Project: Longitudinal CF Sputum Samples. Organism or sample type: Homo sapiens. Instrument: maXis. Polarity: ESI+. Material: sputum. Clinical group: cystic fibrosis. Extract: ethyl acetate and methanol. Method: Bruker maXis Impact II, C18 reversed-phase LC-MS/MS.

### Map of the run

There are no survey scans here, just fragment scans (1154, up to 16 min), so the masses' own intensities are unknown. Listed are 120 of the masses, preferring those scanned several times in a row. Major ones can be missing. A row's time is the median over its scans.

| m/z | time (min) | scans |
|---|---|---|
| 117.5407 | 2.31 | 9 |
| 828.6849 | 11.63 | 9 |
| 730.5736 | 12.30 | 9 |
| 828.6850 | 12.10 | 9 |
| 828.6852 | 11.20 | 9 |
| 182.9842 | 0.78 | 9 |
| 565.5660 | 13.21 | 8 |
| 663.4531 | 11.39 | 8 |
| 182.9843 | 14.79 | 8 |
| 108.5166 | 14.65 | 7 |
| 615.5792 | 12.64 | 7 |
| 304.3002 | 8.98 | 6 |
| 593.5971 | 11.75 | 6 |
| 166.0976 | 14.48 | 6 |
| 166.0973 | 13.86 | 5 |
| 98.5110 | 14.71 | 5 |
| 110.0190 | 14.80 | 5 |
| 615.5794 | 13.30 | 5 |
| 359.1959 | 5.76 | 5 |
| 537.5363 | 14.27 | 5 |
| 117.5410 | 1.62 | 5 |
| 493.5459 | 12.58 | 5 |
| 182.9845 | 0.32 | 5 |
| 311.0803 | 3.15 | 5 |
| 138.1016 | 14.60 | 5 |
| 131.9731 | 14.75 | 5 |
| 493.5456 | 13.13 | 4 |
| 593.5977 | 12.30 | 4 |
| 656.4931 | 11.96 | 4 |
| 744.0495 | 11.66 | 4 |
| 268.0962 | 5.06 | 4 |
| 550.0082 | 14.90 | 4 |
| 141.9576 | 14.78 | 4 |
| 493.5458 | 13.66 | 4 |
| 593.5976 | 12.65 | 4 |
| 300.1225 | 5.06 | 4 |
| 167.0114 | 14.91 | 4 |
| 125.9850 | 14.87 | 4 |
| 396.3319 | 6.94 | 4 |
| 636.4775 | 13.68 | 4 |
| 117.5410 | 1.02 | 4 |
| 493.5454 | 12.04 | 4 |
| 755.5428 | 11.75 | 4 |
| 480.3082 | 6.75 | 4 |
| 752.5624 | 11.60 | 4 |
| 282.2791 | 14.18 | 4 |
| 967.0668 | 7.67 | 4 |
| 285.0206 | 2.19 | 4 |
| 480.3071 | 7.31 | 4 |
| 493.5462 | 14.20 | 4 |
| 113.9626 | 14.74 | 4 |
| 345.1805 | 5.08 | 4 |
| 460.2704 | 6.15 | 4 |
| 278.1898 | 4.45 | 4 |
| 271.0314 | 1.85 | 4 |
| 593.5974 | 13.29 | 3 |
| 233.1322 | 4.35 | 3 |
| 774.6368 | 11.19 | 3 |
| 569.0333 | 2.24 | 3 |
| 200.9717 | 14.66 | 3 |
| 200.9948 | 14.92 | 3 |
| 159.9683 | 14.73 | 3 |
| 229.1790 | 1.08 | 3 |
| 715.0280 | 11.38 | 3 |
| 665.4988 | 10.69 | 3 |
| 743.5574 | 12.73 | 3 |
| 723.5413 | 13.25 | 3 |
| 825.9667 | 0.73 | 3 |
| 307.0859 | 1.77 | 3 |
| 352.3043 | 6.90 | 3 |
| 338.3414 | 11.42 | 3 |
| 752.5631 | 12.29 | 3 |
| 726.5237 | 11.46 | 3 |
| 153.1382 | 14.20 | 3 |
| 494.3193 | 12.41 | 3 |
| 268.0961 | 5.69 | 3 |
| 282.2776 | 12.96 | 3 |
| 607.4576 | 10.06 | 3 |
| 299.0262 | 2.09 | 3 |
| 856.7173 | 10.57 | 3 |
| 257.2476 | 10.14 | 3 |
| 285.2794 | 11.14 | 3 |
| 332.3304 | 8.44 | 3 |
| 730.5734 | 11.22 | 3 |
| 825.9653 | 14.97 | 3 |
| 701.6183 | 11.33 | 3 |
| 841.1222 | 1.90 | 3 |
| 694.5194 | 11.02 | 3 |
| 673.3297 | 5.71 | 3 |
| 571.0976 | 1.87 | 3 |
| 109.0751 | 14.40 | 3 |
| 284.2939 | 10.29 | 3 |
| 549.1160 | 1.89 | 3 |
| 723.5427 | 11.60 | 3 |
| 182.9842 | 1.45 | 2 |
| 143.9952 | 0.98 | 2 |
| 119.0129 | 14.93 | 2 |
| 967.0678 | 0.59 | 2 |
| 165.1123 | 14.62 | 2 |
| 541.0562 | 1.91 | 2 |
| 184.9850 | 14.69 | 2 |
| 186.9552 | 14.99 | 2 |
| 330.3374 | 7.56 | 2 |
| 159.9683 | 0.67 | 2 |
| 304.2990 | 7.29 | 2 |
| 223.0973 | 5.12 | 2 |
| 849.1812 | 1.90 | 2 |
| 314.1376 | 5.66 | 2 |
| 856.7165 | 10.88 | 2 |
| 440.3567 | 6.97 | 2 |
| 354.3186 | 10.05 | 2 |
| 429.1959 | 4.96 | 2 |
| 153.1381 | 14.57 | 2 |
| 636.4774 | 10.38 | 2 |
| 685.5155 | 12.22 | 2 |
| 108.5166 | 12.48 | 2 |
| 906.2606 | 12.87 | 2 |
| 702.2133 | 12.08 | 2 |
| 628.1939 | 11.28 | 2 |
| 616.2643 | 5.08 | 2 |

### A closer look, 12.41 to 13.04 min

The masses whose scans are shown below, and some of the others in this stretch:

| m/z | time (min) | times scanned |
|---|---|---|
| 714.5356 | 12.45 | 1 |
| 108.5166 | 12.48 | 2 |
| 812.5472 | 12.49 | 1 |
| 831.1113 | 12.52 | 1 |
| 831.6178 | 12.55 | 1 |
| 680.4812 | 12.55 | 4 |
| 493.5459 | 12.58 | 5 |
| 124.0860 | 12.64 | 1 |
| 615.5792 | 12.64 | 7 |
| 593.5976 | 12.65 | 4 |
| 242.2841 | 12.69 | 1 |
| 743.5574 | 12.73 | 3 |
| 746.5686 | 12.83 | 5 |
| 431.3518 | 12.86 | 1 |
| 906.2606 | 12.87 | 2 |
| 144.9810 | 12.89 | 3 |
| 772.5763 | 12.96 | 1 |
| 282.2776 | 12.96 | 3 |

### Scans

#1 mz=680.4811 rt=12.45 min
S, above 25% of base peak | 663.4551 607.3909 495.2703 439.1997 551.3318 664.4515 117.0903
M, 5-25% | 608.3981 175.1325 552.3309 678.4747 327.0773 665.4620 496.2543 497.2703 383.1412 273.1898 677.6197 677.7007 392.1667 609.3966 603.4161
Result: Tentative composition C42H67NO4P+. Likely class: Organic phosphoric acids and derivatives. A better scan would help confirm this.
Peak formulas, by exact mass:
383.1412: C22H24O4P+
439.1997: C26H32O4P+
551.3318: C34H48O4P+
607.3909: C38H56O4P+ (loss of C4H11N)
663.4551: C42H64O4P+ (loss of NH3)
664.4515: C41H63NO4P+ (loss of CH4)

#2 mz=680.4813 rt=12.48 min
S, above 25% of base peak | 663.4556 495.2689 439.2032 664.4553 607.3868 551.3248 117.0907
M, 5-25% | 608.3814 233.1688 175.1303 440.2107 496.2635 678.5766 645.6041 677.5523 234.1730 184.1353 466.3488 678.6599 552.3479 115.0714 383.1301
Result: Tentative composition C42H67NO4P+. A better scan would help confirm this.
Peak formulas, by exact mass:
439.2032: C26H32O4P+
495.2689: C30H40O4P+
496.2635: C29H39NO4P+
551.3248: C34H48O4P+
607.3868: C38H56O4P+ (loss of C4H11N)
608.3814: C37H55NO4P+ (loss of C5H12)
663.4556: C42H64O4P+ (loss of NH3)

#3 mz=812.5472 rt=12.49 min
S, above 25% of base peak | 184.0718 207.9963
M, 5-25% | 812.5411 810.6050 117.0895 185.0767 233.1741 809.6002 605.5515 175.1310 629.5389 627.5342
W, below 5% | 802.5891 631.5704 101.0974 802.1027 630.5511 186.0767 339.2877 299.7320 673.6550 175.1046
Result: A weak lead: PC 36:5;O2, C44H78NO10P, [M+H]+.
Peak formulas, by exact mass:
117.0895: C6H13O2+
175.1310: C9H19O3+
184.0718: C5H15NO4P+
233.1741: C12H25O4+
605.5515: C39H73O4+
627.5342: C41H71O4+
812.5411: precursor

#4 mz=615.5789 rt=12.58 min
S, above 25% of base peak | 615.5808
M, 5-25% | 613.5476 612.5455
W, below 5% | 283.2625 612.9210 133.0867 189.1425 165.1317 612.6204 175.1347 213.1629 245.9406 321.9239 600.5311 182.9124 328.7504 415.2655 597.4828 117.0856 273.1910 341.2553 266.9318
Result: Ion formula C38H76N2NaO2+; adduct and structure open. This ion alone may not settle the call.

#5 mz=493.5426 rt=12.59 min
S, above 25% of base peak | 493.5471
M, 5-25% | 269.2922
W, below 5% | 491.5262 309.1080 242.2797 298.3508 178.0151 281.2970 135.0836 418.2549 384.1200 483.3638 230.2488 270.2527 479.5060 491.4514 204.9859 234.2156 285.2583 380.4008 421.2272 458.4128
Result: No confident formula. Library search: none.

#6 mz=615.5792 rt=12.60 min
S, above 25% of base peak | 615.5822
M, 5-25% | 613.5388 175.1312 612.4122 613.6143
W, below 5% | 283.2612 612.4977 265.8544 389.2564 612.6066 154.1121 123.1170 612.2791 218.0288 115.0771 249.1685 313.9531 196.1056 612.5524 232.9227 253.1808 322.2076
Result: Ion formula C38H76N2NaO2+; adduct and structure open. This ion alone may not settle the call.

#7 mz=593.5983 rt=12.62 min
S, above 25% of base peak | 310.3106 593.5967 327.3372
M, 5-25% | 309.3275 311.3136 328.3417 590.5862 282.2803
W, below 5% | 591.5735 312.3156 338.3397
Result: Ion C38H77N2O2+, likely [M+H]+ of C38H76N2O2; structure open. Likely class: Fatty Acyls.
Possible structures for C38H76N2O2 [M+H]+ (probability):
CCCCCCCCCCCCCCCCCC(=O)NCCNC(=O)CCCCCCCCCCCCCCCCC: 50%
other: 50%
Peak formulas, by exact mass:
282.2803: C18H36NO+
309.3275: C20H41N2+
310.3106: C20H40NO+
327.3372: C20H43N2O+
593.5967: precursor

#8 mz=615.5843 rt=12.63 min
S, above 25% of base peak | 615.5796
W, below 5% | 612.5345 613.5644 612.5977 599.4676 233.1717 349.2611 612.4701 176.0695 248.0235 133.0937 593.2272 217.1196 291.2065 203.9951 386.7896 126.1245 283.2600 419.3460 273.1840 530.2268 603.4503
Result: Elutes with scan 7, and the two masses fit one molecule, C38H76N2O2, as [M+H]+ there and [M+Na]+ here. That would make the ion C38H76N2NaO2+.

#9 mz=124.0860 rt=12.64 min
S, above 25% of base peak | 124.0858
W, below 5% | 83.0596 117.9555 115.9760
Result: Tentative composition C6H10N3+.
Peak formulas, by exact mass:
83.0596: C4H7N2+ (loss of C2H3N)
124.0858: precursor

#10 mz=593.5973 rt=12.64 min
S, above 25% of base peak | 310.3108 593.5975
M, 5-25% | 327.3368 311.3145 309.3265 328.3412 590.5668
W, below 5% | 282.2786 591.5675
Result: Ion C38H77N2O2+, likely [M+H]+ of C38H76N2O2; structure open. Likely class: Fatty Acyls.
Possible structures for C38H76N2O2 [M+H]+ (probability):
CCCCCCCCCCCCCCCCCC(=O)NCCNC(=O)CCCCCCCCCCCCCCCCC: 51%
other: 49%
Peak formulas, by exact mass:
282.2786: C18H36NO+
309.3265: C20H41N2+
310.3108: C20H40NO+
327.3368: C20H43N2O+
593.5975: precursor

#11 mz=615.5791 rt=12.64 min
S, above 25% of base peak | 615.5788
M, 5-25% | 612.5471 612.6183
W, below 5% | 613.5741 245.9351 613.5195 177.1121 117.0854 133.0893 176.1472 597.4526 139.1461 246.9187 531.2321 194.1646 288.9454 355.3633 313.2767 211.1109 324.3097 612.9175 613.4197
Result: Appears at about the same time as scan 7, and the two masses fit one molecule, C38H76N2O2, as [M+H]+ there and [M+Na]+ here. That would make the ion C38H76N2NaO2+.

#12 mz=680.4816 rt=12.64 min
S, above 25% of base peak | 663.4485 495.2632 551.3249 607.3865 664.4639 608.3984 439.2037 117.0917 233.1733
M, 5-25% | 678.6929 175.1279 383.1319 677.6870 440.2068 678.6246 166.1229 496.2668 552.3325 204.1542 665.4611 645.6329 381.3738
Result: Likely Tris(2,4-di-tert-butylphenyl)phosphate, CC(C)(C)c1ccc(OP(=O)(Oc2ccc(C(C)(C)C)cc2C(C)(C)C)Oc2ccc(C(C)(C)C)cc2C(C)(C)C)c(C(C)(C)C)c1 (C42H63O4P, [M+NH4]+). Likely class: Organic phosphoric acids and derivatives.
Possible structures for C42H63O4P [M+NH4]+ (probability):
Tris(2,4-di-tert-butylphenyl)phosphate, CC(C)(C)c1ccc(OP(=O)(Oc2ccc(C(C)(C)C)cc2C(C)(C)C)Oc2ccc(C(C)(C)C)cc2C(C)(C)C)c(C(C)(C)C)c1: 76%
other: 24%
Peak formulas, by exact mass:
166.1229: C10H16NO+
439.2037: C26H32O4P+
495.2632: C30H40O4P+
551.3249: C34H48O4P+
607.3865: C38H56O4P+ (loss of C4H11N)
663.4485: C42H64O4P+ (loss of NH3)

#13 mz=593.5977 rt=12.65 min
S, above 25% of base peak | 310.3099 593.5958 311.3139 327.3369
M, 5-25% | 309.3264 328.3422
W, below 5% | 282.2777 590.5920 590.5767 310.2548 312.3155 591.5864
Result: Ion C38H77N2O2+, likely [M+H]+ of C38H76N2O2; structure open. Likely class: Fatty Acyls.
Possible structures for C38H76N2O2 [M+H]+ (probability):
CCCCCCCCCCCCCCCCCC(=O)NCCNC(=O)CCCCCCCCCCCCCCCCC: 50%
other: 50%
Peak formulas, by exact mass:
282.2777: C18H36NO+
309.3264: C20H41N2+
310.3099: C20H40NO+
327.3369: C20H43N2O+
593.5958: precursor

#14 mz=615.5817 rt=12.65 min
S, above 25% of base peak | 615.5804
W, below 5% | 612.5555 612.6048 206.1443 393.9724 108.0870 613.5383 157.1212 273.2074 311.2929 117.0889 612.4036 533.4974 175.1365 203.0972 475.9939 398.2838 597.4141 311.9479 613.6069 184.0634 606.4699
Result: Comes out with scan 7, and the two masses fit one molecule, C38H76N2O2, as [M+H]+ there and [M+Na]+ here. So this ion is probably C38H76N2NaO2+.

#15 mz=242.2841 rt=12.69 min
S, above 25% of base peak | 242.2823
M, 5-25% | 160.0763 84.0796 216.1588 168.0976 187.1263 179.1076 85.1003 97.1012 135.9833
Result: Tentative composition C16H36N+.

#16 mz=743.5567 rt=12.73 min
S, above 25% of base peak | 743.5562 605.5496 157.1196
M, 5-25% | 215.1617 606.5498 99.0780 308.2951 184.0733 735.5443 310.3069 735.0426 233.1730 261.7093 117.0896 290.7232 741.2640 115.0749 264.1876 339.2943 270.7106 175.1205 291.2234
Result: No confident formula. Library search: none.

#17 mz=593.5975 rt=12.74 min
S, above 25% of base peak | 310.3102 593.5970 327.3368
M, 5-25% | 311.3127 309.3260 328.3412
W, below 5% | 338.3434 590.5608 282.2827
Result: Ion C38H77N2O2+, likely [M+H]+ of C38H76N2O2; structure open.
Possible structures for C38H76N2O2 [M+H]+ (probability):
CCCCCCCCCCCCCCCCCC(=O)NCCNC(=O)CCCCCCCCCCCCCCCCC: 51%
other: 49%
Peak formulas, by exact mass:
309.3260: C20H41N2+
310.3102: C20H40NO+
327.3368: C20H43N2O+
593.5970: precursor

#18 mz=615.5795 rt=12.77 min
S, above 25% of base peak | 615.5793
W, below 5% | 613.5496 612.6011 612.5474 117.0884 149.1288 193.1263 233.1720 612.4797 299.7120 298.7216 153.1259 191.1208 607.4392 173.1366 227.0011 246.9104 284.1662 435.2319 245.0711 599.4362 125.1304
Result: Elutes with scan 7, and the two masses fit one molecule, C38H76N2O2, as [M+H]+ there and [M+Na]+ here. That would make the ion C38H76N2NaO2+.

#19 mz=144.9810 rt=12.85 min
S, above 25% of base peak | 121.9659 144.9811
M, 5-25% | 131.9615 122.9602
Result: Reads as inorganic or metal-containing ion.

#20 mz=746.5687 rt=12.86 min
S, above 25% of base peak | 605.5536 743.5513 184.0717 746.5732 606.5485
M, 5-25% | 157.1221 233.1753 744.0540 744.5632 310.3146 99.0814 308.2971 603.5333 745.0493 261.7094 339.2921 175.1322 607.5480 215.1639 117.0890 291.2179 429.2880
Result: Ion formula C41H81NO8P+; adduct and structure open. Likely class: Glycerophospholipids.
Peak formulas, by exact mass:
99.0814: C6H11O+
157.1221: C9H17O2+
175.1322: C9H19O3+
184.0717: C5H15NO4P+
215.1639: C12H23O3+
233.1753: C12H25O4+
603.5333: C39H71O4+
605.5536: C39H73O4+
746.5732: precursor

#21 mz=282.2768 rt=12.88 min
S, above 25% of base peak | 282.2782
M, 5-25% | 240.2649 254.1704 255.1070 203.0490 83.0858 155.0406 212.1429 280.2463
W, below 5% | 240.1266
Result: Tentative composition C18H36NO+. May be an in-source fragment.

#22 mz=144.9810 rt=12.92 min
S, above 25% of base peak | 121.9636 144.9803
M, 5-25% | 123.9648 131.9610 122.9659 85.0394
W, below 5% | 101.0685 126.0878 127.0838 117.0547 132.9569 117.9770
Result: Reads as inorganic or metal-containing ion.

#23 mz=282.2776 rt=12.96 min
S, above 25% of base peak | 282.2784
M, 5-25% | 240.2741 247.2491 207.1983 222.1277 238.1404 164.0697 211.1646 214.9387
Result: Tentative composition C18H36NO+.

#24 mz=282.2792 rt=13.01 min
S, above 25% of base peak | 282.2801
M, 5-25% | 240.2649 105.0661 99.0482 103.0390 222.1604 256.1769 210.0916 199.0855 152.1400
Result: Tentative composition C18H36NO+.

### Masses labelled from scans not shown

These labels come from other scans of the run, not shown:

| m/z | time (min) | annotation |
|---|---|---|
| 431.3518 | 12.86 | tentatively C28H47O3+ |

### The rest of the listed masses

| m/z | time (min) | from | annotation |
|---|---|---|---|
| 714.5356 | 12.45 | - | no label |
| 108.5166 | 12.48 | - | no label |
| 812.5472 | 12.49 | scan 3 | tentatively PC 36:5;O2, C44H78NO10P [M+H]+ |
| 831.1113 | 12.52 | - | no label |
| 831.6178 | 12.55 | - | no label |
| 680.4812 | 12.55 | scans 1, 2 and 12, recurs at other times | likely Tris(2,4-di-tert-butylphenyl)phosphate, C42H63O4P [M+NH4]+, usually a lab contaminant (perhaps background, or a peak's tail) |
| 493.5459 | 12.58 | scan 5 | no label |
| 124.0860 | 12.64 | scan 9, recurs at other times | tentatively C6H10N3+ (perhaps background, or a peak's tail) |
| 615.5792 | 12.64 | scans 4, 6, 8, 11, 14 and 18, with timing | probably [M+Na]+ of the molecule that gives 593.5976 (C38H76N2O2) |
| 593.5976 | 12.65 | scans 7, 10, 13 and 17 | probably C38H76N2O2 [M+H]+ |
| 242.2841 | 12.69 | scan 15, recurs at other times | tentatively C16H36N+ (perhaps background, or a peak's tail) |
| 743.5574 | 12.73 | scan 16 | no label |
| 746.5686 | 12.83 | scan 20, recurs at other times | C41H81NO8P+ (perhaps background, or a peak's tail) |
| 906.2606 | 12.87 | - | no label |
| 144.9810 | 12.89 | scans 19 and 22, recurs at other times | probably an inorganic or metal-containing ion (perhaps background, or a peak's tail) |
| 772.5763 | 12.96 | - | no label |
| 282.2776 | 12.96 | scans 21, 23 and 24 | tentatively C18H36NO+ |

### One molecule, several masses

- At 12.65 min, 2 masses probably come from one molecule, C38H76N2O2: 593.5976 [M+H]+ and 615.5792 [M+Na]+.